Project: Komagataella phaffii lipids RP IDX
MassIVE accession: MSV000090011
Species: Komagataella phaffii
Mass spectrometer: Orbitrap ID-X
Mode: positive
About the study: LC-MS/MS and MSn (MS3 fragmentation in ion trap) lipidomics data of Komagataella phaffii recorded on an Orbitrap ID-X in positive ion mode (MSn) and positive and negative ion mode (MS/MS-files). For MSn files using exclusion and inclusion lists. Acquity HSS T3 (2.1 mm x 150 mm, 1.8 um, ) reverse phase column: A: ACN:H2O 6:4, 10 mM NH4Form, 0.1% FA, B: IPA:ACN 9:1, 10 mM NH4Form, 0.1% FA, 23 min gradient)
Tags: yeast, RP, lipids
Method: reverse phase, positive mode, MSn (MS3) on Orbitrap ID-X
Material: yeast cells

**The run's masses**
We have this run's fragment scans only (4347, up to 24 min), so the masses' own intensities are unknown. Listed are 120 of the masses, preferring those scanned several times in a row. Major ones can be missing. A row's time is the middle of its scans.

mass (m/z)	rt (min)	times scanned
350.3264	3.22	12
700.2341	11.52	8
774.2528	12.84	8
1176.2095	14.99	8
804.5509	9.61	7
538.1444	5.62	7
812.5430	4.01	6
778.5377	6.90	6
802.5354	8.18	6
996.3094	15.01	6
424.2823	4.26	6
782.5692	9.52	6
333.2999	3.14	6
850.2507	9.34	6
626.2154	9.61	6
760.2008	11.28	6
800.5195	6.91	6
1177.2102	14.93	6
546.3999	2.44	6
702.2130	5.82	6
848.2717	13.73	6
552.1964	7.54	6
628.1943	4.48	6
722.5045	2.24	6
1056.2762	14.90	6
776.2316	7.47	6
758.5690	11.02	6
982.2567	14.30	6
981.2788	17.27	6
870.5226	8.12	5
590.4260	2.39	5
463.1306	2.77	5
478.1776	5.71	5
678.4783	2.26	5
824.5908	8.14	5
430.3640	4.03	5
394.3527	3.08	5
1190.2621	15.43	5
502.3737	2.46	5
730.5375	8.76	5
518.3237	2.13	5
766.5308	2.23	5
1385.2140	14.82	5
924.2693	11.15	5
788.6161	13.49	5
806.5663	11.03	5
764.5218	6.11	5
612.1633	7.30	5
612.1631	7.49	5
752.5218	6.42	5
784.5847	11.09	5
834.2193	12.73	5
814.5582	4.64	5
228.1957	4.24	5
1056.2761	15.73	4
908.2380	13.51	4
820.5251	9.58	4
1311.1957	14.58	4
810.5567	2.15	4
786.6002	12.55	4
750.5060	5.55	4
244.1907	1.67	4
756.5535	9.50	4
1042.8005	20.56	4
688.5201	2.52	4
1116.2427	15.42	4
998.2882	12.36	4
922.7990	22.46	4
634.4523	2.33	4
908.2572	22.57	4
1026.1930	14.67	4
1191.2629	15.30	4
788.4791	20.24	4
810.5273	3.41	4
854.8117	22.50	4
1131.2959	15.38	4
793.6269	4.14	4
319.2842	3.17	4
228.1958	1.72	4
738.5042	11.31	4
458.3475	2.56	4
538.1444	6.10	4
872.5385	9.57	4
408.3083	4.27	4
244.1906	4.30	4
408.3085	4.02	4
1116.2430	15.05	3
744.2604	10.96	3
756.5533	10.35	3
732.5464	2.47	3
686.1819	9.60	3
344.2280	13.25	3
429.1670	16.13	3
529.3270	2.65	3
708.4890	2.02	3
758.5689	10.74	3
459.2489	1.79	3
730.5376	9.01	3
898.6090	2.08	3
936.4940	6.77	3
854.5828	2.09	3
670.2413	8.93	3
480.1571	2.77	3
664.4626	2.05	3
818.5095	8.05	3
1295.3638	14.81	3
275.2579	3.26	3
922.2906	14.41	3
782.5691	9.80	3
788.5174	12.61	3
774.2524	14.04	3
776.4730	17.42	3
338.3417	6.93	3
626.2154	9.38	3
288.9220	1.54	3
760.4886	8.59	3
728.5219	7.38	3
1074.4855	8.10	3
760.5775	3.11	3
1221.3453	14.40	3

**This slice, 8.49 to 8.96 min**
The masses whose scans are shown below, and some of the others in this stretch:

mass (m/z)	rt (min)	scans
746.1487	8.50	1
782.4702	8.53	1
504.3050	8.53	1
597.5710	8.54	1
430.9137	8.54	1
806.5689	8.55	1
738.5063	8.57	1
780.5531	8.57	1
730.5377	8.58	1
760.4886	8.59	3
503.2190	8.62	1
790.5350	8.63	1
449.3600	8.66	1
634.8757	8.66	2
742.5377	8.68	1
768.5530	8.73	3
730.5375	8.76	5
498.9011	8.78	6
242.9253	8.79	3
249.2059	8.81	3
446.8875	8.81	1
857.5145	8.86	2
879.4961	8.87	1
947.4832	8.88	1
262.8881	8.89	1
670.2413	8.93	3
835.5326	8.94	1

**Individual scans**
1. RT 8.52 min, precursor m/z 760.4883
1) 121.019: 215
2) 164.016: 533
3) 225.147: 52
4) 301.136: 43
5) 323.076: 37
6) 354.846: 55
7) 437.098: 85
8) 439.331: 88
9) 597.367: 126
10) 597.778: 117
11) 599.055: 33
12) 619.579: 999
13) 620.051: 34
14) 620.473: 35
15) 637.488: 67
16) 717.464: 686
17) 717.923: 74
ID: Tentative composition C41H72NNaO8P+.

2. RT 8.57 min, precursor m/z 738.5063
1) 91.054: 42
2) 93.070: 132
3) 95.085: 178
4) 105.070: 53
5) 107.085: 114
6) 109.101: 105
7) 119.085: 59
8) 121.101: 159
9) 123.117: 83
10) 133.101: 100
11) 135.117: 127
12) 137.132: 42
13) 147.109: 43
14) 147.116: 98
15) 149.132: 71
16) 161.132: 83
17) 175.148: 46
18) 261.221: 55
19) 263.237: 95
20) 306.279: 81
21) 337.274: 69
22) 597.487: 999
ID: [M+H]+ of PE 36:5, C41H72NO8P (rule-based lipid annotation).
Peaks: 597.487 C39H65O4+; 337.274 C21H37O3+; 306.279 C20H36NO+; 263.237 C18H31O+; 261.221 C18H29O+; 175.148 C13H19+; 161.132 C12H17+; 149.132 C11H17+; 147.116 C11H15+; 137.132 C10H17+; 135.117 C10H15+; 133.101 C10H13+; 123.117 C9H15+; 121.101 C9H13+; 119.085 C9H11+; 109.101 C8H13+; 107.085 C8H11+; 105.070 C8H9+; 95.085 C7H11+; 93.070 C7H9+; 91.054 C7H7+

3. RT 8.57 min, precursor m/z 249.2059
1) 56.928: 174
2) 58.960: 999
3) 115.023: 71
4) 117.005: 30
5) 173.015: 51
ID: Composition C13H29O4+; not identified further. This scan alone may not settle the call. Much of the strong signal is not assigned to this ion.

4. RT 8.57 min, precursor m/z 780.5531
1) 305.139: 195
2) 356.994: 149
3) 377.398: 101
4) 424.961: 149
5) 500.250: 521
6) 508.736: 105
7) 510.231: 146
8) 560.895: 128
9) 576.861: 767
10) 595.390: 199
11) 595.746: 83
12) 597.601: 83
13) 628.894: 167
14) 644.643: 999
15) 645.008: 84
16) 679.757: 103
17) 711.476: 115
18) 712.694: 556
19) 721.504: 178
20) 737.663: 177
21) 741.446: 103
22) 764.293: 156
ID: Tentative composition C44H79NO8P+. Much of the strong signal is not assigned to this ion.

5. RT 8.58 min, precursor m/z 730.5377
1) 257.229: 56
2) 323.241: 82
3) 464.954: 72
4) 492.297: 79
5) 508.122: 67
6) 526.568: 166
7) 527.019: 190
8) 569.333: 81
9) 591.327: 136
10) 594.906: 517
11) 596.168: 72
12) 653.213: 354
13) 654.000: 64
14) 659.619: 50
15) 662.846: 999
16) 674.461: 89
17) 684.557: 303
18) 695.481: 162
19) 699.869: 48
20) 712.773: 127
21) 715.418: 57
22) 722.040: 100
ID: Tentative composition C40H77NO8P+. Much of the strong signal is not assigned to this ion.

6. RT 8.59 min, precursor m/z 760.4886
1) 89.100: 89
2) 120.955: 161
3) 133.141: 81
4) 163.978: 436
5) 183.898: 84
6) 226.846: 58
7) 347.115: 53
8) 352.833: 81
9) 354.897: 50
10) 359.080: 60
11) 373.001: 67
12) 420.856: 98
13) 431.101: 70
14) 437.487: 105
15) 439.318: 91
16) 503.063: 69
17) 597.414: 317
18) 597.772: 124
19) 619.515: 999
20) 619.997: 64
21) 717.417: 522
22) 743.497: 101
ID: Comes out with scan 2, and the two masses fit one molecule, C41H72NO8P, as [M+H]+ there and [M+Na]+ here. Tentatively the lipid PE 36:5 (C41H72NO8P, [M+Na]+). This scan alone may not settle the call. Confidence 0.66.

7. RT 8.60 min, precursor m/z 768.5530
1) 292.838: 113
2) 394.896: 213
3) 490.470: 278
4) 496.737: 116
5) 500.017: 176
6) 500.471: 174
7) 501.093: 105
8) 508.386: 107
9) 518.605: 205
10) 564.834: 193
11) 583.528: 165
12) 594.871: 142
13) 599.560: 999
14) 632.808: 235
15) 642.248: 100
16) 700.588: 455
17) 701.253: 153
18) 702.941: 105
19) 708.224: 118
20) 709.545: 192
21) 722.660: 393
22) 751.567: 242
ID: Tentative composition C43H79NO8P+. Much of the strong signal is not assigned to this ion.

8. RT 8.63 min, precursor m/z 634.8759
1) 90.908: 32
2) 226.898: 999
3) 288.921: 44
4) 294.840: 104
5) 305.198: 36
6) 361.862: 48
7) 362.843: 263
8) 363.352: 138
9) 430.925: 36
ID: Reads as salt cluster ion. Confidence 0.65.

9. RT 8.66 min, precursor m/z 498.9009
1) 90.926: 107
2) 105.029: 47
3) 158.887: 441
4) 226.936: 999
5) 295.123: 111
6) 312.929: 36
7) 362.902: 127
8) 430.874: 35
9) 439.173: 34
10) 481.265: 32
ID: Reads as salt cluster ion. This scan alone may not settle the call. Confidence 0.74.

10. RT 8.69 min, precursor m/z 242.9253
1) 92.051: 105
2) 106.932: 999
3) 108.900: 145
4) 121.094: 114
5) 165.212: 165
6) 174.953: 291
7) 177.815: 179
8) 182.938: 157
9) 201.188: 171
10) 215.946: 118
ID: Reads as inorganic or metal-containing ion. Confidence 0.65.

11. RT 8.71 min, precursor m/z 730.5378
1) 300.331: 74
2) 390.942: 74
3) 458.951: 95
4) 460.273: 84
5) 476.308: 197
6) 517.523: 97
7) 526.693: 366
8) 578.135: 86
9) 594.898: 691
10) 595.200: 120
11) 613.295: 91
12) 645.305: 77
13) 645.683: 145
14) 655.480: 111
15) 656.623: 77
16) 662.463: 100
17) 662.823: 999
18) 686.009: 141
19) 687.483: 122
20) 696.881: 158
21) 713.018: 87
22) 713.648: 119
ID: Tentative composition C40H77NO8P+. Much of the strong signal is not assigned to this ion.

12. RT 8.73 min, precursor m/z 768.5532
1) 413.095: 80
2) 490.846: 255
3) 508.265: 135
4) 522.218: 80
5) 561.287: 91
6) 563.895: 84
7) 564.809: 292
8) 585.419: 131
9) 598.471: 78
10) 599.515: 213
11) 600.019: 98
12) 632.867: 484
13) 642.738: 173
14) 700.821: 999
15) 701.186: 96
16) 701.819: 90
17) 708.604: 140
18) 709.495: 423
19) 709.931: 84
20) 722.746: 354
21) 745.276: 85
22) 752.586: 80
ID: Tentative composition C43H79NO8P+. Much of the strong signal is not assigned to this ion.

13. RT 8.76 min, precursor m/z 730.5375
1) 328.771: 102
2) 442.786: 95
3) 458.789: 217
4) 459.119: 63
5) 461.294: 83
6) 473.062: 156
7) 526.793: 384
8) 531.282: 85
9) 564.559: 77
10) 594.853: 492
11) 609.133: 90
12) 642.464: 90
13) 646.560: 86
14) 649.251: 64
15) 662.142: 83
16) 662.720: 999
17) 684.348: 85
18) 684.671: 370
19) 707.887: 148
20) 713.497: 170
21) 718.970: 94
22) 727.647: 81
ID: Tentative composition C40H77NO8P+. Much of the strong signal is not assigned to this ion.

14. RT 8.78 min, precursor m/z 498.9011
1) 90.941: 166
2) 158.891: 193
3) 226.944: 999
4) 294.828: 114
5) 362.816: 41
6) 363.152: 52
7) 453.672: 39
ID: Reads as salt cluster ion. Confidence 0.65.

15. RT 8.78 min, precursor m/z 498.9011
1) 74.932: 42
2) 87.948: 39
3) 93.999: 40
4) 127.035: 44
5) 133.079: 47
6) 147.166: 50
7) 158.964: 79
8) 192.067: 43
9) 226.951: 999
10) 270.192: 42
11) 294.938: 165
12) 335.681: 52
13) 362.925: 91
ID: Reads as salt cluster ion. Confidence 0.80.

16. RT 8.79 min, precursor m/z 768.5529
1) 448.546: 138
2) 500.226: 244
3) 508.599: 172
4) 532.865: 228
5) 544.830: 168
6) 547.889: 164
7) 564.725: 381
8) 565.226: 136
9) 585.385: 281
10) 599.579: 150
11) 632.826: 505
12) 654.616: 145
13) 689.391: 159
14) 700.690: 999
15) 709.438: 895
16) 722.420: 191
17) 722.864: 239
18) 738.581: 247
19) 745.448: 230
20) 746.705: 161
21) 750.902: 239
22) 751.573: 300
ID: Tentative composition C43H79NO8P+. Much of the strong signal is not assigned to this ion.

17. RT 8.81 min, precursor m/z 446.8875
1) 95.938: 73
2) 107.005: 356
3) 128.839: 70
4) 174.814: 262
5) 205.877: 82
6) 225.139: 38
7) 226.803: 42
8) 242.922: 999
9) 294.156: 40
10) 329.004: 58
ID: Reads as inorganic or metal-containing ion. Confidence 0.65.

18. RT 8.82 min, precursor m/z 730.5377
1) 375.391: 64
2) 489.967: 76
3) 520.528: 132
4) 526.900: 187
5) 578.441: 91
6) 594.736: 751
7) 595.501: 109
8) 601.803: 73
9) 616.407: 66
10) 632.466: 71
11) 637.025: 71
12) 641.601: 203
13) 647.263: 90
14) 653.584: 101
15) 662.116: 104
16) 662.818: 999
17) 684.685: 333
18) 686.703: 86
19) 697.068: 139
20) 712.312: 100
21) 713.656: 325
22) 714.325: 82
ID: Tentative composition C40H77NO8P+. Much of the strong signal is not assigned to this ion.

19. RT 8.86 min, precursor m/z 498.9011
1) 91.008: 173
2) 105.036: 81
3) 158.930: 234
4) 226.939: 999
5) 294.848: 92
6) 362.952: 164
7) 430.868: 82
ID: Reads as salt cluster ion. Confidence 0.65.

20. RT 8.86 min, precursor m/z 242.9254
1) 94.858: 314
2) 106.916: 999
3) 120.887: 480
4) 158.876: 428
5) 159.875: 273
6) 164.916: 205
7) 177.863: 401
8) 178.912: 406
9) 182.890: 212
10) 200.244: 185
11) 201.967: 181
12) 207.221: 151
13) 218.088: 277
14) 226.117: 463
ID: Reads as inorganic or metal-containing ion. Confidence 0.65.

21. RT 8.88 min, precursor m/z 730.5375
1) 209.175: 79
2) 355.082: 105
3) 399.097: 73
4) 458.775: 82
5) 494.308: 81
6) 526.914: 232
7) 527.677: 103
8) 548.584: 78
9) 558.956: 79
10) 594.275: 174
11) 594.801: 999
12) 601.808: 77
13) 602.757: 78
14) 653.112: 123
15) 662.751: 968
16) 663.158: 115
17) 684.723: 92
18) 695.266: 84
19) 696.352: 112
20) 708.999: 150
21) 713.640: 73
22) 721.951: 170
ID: Composition C40H77NO8P+; not identified further. This scan alone may not settle the call. Much of the strong signal is not assigned to this ion.

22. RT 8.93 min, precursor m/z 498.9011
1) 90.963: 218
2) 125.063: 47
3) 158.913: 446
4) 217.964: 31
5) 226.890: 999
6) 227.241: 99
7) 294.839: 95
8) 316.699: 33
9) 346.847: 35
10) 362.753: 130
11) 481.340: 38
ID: Reads as salt cluster ion. Confidence 0.65.

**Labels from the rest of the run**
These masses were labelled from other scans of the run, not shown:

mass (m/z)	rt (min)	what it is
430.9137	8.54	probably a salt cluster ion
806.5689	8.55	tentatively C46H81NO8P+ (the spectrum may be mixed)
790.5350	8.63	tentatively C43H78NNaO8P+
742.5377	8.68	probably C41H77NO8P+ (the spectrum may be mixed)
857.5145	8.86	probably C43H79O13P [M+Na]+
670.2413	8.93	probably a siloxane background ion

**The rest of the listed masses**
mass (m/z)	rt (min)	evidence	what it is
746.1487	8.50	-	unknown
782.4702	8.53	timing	probably [M+2Na-H]+ of the molecule that gives 738.5063 (PE 36:5)
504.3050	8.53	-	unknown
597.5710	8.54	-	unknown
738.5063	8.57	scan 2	PE 36:5, C41H72NO8P [M+H]+
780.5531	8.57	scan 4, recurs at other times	tentatively C44H79NO8P+ (the spectrum may be mixed) (perhaps background, or a peak's tail)
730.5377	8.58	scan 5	tentatively C40H77NO8P+ (the spectrum may be mixed)
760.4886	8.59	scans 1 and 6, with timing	probably [M+Na]+ of the molecule that gives 738.5063 (PE 36:5)
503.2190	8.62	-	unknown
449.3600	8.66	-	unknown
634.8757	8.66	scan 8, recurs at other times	probably a salt cluster ion (perhaps background, or a peak's tail)
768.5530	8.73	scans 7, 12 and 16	tentatively C43H79NO8P+ (the spectrum may be mixed)
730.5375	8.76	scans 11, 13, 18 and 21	tentatively C40H77NO8P+ (the spectrum may be mixed)
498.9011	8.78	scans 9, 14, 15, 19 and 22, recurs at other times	probably a salt cluster ion (perhaps background, or a peak's tail)
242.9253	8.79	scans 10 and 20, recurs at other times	probably an inorganic or metal-containing ion (perhaps background, or a peak's tail)
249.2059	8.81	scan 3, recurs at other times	probably C13H29O4+ (the spectrum may be mixed) (perhaps background, or a peak's tail)
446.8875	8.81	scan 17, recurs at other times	probably an inorganic or metal-containing ion (perhaps background, or a peak's tail)
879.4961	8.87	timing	probably [M+2Na-H]+ of the molecule that gives 857.5145 (C43H79O13P)
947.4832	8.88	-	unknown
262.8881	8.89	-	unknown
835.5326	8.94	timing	probably [M+H]+ of the molecule that gives 857.5145 (C43H79O13P)

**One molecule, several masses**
- At 8.57 min, 3 masses probably come from one molecule, PE 36:5 (C41H72NO8P): 738.5063 [M+H]+, 760.4886 [M+Na]+ and 782.4702 [M+2Na-H]+.
- At 8.86 min, 3 masses probably come from one molecule, C43H79O13P: 857.5145 [M+Na]+, 835.5326 [M+H]+ and 879.4961 [M+2Na-H]+.